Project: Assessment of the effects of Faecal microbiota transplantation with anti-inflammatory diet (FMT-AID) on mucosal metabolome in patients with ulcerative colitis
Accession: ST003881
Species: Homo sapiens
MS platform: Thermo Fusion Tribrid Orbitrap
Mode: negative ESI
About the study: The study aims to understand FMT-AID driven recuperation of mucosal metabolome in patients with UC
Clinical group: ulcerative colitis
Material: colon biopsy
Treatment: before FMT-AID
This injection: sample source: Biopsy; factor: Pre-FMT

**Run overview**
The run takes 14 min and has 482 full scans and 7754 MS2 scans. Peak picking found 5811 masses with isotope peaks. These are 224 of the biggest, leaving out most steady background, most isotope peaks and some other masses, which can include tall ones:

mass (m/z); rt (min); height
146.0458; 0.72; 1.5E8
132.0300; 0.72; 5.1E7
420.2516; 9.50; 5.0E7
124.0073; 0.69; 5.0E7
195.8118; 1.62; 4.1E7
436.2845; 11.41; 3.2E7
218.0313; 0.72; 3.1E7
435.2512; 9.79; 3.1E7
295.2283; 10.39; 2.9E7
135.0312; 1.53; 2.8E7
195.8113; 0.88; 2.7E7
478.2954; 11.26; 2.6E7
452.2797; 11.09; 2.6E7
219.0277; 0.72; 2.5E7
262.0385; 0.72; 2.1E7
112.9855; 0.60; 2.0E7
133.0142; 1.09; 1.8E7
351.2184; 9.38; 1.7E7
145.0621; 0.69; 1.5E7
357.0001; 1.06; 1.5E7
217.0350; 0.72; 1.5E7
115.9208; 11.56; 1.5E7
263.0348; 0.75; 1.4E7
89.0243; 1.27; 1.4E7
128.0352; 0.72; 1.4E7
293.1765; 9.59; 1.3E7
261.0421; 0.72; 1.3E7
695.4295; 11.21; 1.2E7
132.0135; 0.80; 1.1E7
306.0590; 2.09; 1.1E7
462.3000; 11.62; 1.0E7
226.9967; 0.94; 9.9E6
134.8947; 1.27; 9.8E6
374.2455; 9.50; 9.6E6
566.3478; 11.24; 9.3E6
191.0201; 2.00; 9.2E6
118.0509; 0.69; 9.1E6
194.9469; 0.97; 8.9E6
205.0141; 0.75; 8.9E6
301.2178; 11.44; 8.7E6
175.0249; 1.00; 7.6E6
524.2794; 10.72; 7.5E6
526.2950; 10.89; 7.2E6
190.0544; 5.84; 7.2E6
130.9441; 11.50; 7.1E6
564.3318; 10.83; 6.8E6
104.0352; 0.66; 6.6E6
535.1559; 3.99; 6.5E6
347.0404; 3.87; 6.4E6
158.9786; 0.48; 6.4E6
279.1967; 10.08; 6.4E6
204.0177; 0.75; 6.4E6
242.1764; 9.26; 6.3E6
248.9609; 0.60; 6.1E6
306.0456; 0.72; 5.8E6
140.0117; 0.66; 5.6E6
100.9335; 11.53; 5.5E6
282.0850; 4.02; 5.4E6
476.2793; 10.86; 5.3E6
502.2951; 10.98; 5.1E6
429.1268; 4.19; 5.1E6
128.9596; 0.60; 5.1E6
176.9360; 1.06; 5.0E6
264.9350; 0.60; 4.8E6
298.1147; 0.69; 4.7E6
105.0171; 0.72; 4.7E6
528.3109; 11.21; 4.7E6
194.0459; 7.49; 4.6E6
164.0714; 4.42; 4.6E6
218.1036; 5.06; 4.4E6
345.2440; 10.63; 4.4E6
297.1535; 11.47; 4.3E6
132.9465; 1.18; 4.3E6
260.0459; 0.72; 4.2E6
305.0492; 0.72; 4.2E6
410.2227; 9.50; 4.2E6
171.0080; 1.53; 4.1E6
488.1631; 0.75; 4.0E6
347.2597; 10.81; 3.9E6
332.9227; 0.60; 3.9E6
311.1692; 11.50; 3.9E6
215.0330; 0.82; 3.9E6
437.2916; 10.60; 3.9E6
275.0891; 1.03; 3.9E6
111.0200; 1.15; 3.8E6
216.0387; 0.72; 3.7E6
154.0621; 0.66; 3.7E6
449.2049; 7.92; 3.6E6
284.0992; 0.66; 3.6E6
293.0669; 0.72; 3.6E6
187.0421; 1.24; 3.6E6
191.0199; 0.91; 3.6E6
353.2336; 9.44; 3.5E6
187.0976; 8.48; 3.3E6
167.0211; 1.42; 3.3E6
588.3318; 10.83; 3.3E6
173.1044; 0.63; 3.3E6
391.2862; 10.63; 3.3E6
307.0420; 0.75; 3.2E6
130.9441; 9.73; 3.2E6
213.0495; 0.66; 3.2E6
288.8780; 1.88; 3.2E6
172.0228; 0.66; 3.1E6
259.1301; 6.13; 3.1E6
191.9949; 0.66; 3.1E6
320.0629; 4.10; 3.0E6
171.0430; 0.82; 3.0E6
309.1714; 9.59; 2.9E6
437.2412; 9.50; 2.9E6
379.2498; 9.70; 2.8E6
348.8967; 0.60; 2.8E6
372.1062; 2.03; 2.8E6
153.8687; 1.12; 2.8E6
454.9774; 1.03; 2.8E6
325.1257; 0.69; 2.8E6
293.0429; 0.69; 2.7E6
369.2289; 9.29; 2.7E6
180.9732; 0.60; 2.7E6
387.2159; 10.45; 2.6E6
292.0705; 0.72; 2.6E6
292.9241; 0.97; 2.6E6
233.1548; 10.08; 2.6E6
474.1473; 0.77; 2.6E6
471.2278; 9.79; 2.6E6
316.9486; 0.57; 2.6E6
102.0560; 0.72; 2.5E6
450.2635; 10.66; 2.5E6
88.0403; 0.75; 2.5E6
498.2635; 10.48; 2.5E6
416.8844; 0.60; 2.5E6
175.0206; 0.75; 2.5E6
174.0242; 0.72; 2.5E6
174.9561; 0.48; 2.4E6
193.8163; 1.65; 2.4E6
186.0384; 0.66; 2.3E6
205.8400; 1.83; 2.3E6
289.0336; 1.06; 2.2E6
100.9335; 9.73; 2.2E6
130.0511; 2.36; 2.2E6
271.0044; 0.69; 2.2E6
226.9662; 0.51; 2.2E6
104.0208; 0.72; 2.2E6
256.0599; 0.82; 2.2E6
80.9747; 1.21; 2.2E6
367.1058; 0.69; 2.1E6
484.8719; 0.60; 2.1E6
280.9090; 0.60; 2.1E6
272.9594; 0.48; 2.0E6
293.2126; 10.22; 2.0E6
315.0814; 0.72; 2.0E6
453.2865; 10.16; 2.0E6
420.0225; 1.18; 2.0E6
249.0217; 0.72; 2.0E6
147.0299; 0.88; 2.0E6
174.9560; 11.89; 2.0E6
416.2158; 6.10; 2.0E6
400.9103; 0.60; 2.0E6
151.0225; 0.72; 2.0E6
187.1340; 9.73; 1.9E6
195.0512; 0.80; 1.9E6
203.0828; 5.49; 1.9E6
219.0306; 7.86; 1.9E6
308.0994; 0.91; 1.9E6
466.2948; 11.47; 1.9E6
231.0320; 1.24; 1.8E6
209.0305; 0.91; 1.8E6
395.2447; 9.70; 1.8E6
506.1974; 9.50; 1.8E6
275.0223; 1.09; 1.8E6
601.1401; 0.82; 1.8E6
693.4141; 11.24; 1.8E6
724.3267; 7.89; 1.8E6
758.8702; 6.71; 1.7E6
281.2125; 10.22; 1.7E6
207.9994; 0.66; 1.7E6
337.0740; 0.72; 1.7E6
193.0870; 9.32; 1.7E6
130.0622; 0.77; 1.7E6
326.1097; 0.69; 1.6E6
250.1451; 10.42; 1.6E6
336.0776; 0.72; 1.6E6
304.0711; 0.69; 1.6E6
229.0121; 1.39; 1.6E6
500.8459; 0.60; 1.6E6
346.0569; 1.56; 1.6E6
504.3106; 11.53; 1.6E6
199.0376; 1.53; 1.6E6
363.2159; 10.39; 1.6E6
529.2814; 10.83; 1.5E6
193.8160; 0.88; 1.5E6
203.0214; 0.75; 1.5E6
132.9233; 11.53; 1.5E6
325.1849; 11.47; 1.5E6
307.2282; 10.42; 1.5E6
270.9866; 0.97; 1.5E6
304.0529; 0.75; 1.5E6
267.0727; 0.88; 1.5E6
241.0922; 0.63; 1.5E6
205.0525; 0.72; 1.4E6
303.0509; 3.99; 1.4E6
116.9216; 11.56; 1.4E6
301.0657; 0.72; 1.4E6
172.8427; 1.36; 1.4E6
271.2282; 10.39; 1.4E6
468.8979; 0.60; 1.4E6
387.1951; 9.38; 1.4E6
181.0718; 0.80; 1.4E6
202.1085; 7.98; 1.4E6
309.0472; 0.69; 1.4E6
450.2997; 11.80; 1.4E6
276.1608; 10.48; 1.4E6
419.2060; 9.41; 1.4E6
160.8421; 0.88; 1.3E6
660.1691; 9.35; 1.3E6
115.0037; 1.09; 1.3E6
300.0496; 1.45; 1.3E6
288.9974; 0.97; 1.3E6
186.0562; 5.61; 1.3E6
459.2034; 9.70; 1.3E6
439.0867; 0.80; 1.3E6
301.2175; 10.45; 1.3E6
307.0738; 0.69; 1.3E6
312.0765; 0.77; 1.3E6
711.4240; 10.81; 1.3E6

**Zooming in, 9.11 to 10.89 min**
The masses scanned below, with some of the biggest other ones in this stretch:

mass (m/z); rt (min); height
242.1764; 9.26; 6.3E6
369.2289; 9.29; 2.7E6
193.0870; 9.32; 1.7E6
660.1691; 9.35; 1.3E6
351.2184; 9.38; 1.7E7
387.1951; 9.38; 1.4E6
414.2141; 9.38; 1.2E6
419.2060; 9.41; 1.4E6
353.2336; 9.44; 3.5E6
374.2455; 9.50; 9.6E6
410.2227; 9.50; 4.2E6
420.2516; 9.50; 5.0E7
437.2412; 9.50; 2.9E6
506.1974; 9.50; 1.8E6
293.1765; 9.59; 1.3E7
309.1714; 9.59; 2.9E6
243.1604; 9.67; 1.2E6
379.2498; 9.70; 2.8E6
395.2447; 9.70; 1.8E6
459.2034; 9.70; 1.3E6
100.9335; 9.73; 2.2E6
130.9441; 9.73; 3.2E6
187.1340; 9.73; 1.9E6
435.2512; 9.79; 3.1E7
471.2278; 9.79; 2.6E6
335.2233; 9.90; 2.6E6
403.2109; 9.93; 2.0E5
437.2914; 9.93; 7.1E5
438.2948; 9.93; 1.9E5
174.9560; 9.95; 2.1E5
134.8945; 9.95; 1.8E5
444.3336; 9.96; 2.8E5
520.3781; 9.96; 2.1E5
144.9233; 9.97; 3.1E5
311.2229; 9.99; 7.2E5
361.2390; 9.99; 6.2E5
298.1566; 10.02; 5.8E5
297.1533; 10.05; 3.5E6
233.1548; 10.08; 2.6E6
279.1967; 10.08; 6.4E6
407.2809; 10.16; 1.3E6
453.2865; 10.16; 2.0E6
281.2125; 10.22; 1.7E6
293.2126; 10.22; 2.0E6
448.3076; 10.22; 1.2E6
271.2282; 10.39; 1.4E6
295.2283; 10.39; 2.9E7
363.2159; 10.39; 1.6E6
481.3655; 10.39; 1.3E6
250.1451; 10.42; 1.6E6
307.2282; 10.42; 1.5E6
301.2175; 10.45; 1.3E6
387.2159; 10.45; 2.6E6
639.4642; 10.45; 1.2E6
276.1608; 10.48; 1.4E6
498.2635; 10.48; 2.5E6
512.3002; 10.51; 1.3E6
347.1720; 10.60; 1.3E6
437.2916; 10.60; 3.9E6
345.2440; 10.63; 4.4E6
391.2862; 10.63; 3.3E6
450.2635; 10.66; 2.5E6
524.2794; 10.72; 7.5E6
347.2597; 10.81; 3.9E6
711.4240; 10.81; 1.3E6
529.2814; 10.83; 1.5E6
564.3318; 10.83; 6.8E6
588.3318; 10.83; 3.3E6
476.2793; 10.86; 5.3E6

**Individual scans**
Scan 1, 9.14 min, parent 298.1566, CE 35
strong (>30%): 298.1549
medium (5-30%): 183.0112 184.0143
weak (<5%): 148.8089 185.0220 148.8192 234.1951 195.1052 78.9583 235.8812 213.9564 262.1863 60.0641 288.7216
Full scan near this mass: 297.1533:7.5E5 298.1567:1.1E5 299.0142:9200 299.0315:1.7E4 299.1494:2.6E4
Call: The ion is C16H25O3S-. The selected precursor is its M+1 isotope peak.

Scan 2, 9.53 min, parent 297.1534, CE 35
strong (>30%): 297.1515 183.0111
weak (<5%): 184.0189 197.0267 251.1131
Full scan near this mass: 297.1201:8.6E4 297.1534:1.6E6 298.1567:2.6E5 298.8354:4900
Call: The ion is C16H25O3S-. (p = 1.00). Class: Benzene and substituted derivatives.
Peak assignments:
297.1515 = C16H25O3S- precursor
197.0267 = C9H9O3S- (C7H16 lost)
184.0189 = C8H8O3S-•
183.0111 = C8H7O3S- (C8H18 lost)

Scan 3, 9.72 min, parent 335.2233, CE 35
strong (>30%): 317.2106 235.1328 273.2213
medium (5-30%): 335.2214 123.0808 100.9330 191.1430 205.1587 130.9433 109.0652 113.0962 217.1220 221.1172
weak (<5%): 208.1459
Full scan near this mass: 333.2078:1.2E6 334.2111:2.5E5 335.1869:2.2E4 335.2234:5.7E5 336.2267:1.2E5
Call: [M-H]- of C20H32O4. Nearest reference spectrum PGB1, CCCCCC(O)C=CC1=C(CCCCCCC(=O)O)C(=O)CC1; the fit is partial, so an isomer is as likely. (Fatty Acyls).
Peak assignments:
335.2214 = C20H31O4- precursor
317.2106 = C20H29O3- (H2O lost)
273.2213 = C19H29O- (CH2O3 lost)
235.1328 = C14H19O3- (C6H12O lost)
221.1172 = C13H17O3- (C7H14O lost)
191.1430 = C13H19O- (C7H12O3 lost)
113.0962 = C7H13O-
109.0652 = C7H9O-

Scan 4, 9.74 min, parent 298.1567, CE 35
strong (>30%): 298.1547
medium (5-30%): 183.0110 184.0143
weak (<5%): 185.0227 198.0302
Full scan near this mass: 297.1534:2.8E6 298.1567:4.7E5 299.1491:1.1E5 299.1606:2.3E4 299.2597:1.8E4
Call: C16H25O3S-; most likely C16H26O3S as [M-H]-. No structure assigned. (p = 0.93) Class: Benzene and substituted derivatives. The selected precursor is its M+1 isotope peak.

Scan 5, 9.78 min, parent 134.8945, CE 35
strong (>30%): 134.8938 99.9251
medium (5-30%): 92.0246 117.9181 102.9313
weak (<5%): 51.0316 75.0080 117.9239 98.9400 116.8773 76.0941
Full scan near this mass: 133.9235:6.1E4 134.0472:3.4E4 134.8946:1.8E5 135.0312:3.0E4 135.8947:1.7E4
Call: Reads as inorganic or metal-containing ion. (p = 0.80)

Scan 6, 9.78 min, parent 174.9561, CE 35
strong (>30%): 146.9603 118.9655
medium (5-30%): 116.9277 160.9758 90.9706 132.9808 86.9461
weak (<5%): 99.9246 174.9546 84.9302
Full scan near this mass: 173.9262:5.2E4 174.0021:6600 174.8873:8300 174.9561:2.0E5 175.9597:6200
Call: Likely calcium adduct ion: CaC3H3O6-. (p = 0.89)

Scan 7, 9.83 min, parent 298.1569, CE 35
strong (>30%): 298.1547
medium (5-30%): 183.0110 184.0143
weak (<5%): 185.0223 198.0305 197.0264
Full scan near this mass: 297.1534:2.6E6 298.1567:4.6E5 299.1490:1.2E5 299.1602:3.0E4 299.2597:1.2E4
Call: C16H25O3S-; most likely C16H26O3S as [M-H]-. No structure assigned. (p = 0.93) Class: Benzene and substituted derivatives. The selected precursor is its M+1 isotope peak.

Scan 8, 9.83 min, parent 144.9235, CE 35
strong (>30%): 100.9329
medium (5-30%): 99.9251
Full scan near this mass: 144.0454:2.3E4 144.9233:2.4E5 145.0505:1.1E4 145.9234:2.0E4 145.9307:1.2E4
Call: Reads as inorganic or metal-containing ion. (p = 0.80)

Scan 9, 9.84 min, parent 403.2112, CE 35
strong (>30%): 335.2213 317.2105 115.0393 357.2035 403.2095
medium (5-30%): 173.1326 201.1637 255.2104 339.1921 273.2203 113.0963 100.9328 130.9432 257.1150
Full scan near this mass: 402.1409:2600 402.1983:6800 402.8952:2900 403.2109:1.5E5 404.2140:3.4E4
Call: Appears at about the same time as scan 3, and together they fit one molecule, C20H32O4, as [M-H]- there and [M-H+HCOONa]- here. So this ion is probably C21H32NaO6-.
Peak assignments:
403.2095 = C21H32NaO6- precursor
357.2035 = C20H30NaO4- (CH2O2 lost)
339.1921 = C20H28NaO3- (CH2O2 + H2O lost)
335.2213 = C20H31O4- (CHNaO2 lost)
317.2105 = C20H29O3- (CH3NaO3 lost)
273.2203 = C19H29O- (C2H3NaO5 lost)
257.1150 = C14H18NaO3- (C7H14O3 lost)
255.2104 = C19H27- (C2H5NaO6 lost)
201.1637 = C15H21-
173.1326 = C13H17-
115.0393 = C5H7O3-
113.0963 = C7H13O-

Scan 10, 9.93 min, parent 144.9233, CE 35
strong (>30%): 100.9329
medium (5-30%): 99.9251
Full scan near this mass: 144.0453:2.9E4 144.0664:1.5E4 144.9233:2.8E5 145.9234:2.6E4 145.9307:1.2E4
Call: Reads as inorganic or metal-containing ion. (p = 0.80)

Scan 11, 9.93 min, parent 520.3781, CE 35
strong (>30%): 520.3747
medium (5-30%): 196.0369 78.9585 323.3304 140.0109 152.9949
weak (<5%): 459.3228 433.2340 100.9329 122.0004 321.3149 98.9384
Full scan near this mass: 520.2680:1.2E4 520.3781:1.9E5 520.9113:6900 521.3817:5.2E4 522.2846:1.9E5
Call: The ion is C27H55NO6P-. (p = 0.99). Class: Glycerophospholipids.
Peak assignments:
520.3747 = C27H55NO6P- precursor
459.3228 = C25H48O5P- (C2H7NO lost)
323.3304 = C22H43O- (C5H12NO5P lost)
321.3149 = C22H41O- (C5H14NO5P lost)
196.0369 = C5H11NO5P-
152.9949 = C3H6O5P-
140.0109 = C2H7NO4P-
122.0004 = C2H5NO3P-
78.9585 = O3P-

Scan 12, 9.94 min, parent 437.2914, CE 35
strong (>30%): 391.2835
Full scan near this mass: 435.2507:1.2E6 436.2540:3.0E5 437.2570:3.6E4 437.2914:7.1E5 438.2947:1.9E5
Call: The ion is C25H41O6-. (p = 0.96). Class: Steroids and steroid derivatives. A better scan would help confirm this.
Peak assignments:
391.2835 = C24H39O4- (CH2O2 lost)

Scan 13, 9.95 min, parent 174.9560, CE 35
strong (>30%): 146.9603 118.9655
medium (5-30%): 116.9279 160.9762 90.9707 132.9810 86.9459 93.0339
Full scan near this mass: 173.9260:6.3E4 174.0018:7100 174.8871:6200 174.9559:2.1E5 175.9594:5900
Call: Likely calcium adduct ion: CaC3H3O6-. (p = 0.89)

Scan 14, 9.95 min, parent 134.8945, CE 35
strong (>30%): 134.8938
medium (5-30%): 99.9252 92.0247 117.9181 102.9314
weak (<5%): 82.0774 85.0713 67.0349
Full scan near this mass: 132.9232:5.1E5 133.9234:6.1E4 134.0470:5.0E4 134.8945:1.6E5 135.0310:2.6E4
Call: Reads as inorganic or metal-containing ion. (p = 0.80)

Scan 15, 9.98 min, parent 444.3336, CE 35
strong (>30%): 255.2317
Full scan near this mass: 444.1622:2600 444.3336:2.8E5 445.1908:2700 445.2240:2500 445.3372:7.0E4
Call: The ion is C24H46NO6-. A better scan would help confirm this. (p = 0.90).
Peak assignments:
255.2317 = C16H31O2- (C8H15NO4 lost)

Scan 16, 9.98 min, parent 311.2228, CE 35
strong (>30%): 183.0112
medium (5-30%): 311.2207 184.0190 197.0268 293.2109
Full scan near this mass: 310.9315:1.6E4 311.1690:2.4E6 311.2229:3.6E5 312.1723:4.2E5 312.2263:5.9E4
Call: The ion is C18H31O4-. The spectrum may be mixed.

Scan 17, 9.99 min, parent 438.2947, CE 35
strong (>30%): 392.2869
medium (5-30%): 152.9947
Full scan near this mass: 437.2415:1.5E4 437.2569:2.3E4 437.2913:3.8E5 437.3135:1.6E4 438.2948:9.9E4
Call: The ion is C25H41O6-. The selected precursor is its M+1 isotope peak.

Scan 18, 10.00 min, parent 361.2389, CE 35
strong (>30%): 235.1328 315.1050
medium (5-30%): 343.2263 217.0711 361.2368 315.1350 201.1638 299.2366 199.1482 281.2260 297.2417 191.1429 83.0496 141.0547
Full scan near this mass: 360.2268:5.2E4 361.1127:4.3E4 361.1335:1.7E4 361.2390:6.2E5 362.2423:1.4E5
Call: C22H33O4-; most likely C22H34O4 as [M-H]-. No structure assigned. (p = 0.92). Class: Fatty Acyls. A better scan would help confirm this.
Chance of each structure for C22H34O4 [M-H]-:
C=CC1CC(=O)C(CC=CCCCC(=O)O)C1C=CC(O)CCCCC (0.19)
C=C(CCCC(=O)O)C1=CC2CC(O)C(C=CC(O)CCCCC)C2C1 (0.07)
CCCCCC(O)C=CC1C=CC(=O)C1CC=CCCCCCC(=O)O (0.04)
O=C(O)CCCCCCC1C(=O)C=CC1C=CC(O)CC1CCCCC1 (0.04)
CCCCCC=CCC1C=CC(=O)C1C=CC(O)CCCCCC(=O)O (0.03)
not listed (0.63)
Peak assignments:
361.2368 = C22H33O4- precursor
343.2263 = C22H31O3- (H2O lost)
299.2366 = C21H31O- (CH2O3 lost)
281.2260 = C21H29- (CH4O4 lost)
235.1328 = C14H19O3- (C8H14O lost)
201.1638 = C15H21- (C7H12O4 lost)
199.1482 = C15H19- (C7H14O4 lost)
191.1429 = C13H19O- (C9H14O3 lost)
141.0547 = C7H9O3-
83.0496 = C5H7O-

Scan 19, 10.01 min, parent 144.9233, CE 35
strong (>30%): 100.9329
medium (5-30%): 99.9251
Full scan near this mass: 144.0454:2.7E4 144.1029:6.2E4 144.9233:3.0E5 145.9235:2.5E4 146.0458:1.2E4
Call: Reads as inorganic or metal-containing ion. (p = 0.80)

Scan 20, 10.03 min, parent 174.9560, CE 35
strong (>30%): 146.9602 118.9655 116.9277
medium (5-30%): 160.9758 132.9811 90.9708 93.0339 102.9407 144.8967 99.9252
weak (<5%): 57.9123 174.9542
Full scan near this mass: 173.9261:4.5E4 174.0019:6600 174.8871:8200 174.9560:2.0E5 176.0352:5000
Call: Likely calcium adduct ion: CaC3H3O6-. (p = 0.89)

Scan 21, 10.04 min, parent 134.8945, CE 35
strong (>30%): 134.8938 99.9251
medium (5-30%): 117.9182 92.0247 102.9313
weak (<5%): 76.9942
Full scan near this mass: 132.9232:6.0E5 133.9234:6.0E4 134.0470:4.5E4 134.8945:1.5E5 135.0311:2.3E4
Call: Reads as inorganic or metal-containing ion. (p = 0.80)

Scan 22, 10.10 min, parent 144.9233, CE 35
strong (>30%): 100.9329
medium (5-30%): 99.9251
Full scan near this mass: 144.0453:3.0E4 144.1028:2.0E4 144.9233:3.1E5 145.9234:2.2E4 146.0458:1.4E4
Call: Reads as inorganic or metal-containing ion. (p = 0.80)

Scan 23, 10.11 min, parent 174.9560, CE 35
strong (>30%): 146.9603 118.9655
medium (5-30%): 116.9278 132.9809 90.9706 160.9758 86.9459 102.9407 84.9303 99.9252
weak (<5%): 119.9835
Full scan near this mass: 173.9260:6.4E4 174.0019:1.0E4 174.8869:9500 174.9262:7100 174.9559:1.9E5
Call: Likely calcium adduct ion: CaC3H3O6-. (p = 0.89)

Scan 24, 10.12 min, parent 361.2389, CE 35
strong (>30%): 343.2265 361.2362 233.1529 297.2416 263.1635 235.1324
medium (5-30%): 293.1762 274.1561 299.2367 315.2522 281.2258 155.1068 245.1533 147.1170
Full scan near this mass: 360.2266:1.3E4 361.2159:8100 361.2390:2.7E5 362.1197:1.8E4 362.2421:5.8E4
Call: Tentatively the lipid FA 22:5;O2 (C22H34O4, [M-H]-). (p = 0.56).
Peak assignments:
361.2362 = C22H33O4- precursor
343.2265 = C22H31O3- (H2O lost)
299.2367 = C21H31O- (CH2O3 lost)
281.2258 = C21H29- (CH4O4 lost)
274.1561 = C17H22O3-•
263.1635 = C16H23O3- (C6H10O lost)
245.1533 = C16H21O2- (C6H12O2 lost)
235.1324 = C14H19O3- (C8H14O lost)
233.1529 = C15H21O2- (C7H12O2 lost)
155.1068 = C9H15O2-
147.1170 = C11H15-

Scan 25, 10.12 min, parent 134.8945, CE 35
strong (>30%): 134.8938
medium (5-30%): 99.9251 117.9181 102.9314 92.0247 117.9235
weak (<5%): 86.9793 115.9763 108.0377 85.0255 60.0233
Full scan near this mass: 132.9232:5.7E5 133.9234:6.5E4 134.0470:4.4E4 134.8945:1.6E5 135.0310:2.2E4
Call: Reads as inorganic or metal-containing ion. (p = 0.80)

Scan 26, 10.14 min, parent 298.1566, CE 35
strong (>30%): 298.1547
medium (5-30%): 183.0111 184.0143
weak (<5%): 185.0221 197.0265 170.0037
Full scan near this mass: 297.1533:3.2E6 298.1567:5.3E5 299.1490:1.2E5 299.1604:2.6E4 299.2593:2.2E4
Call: The ion is C16H25O3S-. The selected precursor is its M+1 isotope peak.

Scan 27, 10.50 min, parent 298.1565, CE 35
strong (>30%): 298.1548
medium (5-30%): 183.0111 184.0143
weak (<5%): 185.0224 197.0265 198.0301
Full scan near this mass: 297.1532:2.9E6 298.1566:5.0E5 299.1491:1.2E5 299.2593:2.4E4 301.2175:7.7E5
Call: C16H25O3S-; most likely C16H26O3S as [M-H]-. No structure assigned. (p = 0.93) Class: Benzene and substituted derivatives. The selected precursor is its M+1 isotope peak.

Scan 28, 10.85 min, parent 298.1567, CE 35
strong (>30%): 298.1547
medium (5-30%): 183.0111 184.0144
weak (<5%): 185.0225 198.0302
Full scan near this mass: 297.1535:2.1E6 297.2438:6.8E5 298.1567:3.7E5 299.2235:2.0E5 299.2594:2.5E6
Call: C16H25O3S-; most likely C16H26O3S as [M-H]-. No structure assigned. (p = 0.93) Class: Benzene and substituted derivatives. The selected precursor is its M+1 isotope peak.

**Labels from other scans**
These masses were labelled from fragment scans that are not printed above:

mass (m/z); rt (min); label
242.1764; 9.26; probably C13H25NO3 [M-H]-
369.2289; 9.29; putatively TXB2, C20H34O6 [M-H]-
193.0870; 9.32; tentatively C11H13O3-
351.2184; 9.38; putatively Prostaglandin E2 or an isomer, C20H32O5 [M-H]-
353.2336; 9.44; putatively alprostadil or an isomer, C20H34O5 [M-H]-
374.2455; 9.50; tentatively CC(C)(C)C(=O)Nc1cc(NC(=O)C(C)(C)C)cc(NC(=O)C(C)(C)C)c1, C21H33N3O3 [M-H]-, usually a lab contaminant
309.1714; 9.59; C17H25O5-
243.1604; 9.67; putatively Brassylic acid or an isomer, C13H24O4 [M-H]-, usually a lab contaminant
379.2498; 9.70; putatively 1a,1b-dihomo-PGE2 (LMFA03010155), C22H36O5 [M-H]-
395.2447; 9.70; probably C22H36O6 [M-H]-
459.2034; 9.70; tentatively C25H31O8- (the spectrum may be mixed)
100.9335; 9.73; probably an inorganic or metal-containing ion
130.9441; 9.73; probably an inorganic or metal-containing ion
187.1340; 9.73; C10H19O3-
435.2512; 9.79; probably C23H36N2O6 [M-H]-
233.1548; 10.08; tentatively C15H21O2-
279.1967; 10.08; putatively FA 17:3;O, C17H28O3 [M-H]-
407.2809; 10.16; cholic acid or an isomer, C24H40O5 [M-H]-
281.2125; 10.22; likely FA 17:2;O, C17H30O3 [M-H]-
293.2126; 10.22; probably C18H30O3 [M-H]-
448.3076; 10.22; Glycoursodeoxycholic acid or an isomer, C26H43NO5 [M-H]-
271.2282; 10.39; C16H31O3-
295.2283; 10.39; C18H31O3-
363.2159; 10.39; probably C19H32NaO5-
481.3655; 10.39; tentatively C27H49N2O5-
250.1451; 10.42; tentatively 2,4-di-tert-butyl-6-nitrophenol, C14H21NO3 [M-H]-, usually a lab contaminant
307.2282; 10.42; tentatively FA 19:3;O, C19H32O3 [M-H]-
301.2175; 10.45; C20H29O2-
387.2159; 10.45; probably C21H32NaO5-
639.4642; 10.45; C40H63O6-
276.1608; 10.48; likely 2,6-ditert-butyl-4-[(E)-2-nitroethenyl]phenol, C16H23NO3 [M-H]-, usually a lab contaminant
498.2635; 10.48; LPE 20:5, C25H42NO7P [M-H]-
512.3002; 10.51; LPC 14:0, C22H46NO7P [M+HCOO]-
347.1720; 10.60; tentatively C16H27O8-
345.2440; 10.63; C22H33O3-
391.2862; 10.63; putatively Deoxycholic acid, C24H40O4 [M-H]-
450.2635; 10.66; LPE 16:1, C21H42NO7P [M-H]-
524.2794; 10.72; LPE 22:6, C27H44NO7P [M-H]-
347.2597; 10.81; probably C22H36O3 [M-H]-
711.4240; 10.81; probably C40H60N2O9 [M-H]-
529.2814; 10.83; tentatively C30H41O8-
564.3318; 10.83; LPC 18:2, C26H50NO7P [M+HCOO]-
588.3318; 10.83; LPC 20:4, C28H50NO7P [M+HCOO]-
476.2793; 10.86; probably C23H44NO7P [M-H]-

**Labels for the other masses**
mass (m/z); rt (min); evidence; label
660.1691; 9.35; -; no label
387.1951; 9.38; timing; probably [M+Cl]- of the molecule that gives 351.2184 (putatively Prostaglandin E2 or an isomer)
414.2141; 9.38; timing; probably [M+NO3]- of the molecule that gives 351.2184 (putatively Prostaglandin E2 or an isomer)
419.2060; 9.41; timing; probably [M-H+HCOONa]- of the molecule that gives 351.2184 (putatively Prostaglandin E2 or an isomer)
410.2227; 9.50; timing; probably [M+Cl]- of the molecule that gives 374.2455 (C21H33N3O3), usually a lab contaminant
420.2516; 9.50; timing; probably [M+HCOO]- of the molecule that gives 374.2455 (C21H33N3O3), usually a lab contaminant
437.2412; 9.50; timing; probably [M+NO3]- of the molecule that gives 374.2455 (C21H33N3O3), usually a lab contaminant
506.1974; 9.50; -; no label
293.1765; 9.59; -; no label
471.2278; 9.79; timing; probably [M+Cl]- of the molecule that gives 435.2512 (C23H36N2O6)
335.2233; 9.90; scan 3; tentatively PGB1 or an isomer, C20H32O4 [M-H]-
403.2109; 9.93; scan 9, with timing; probably [M-H+HCOONa]- of the molecule that gives 335.2233 (tentatively PGB1 or an isomer)
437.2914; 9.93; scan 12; probably C25H41O6-
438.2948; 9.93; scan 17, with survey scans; probably an isotope peak of 437.2914
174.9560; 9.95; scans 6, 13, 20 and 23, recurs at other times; probably a calcium adduct ion (perhaps background, or a peak's tail)
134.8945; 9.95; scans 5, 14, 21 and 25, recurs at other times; probably an inorganic or metal-containing ion (perhaps background, or a peak's tail)
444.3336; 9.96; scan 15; probably C24H46NO6-
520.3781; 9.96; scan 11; C27H55NO6P-
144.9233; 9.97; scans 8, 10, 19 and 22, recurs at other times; probably an inorganic or metal-containing ion (perhaps background, or a peak's tail)
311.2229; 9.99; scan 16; probably C18H31O4- (the spectrum may be mixed)
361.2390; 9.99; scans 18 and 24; tentatively FA 22:5;O2, C22H34O4 [M-H]-
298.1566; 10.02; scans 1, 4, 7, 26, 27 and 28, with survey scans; probably an isotope peak of 297.1533
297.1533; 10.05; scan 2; C16H25O3S-
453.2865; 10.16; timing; probably [M+HCOO]- of the molecule that gives 407.2809 (cholic acid or an isomer)
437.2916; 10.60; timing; probably [M+HCOO]- of the molecule that gives 391.2862 (putatively Deoxycholic acid)

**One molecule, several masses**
- At 9.38 min, 4 masses probably come from one molecule, putatively Prostaglandin E2 or an isomer (C20H32O5): 351.2184 [M-H]-, 387.1951 [M+Cl]-, 414.2141 [M+NO3]- and 419.2060 [M-H+HCOONa]-.
- At 9.50 min, 4 masses probably come from one molecule, tentatively CC(C)(C)C(=O)Nc1cc(NC(=O)C(C)(C)C)cc(NC(=O)C(C)(C)C)c1 (C21H33N3O3), usually a lab contaminant: 374.2455 [M-H]-, 420.2516 [M+HCOO]-, 410.2227 [M+Cl]- and 437.2412 [M+NO3]-.
- At 9.79 min, 2 masses probably come from one molecule, C23H36N2O6: 435.2512 [M-H]- and 471.2278 [M+Cl]-.
- At 9.90 min, 2 masses probably come from one molecule, tentatively PGB1 or an isomer (C20H32O4): 335.2233 [M-H]- and 403.2109 [M-H+HCOONa]-.
- At 10.16 min, 2 masses probably come from one molecule, cholic acid or an isomer (C24H40O5): 407.2809 [M-H]- and 453.2865 [M+HCOO]-.
- At 10.63 min, 2 masses probably come from one molecule, putatively Deoxycholic acid (C24H40O4): 391.2862 [M-H]- and 437.2916 [M+HCOO]-.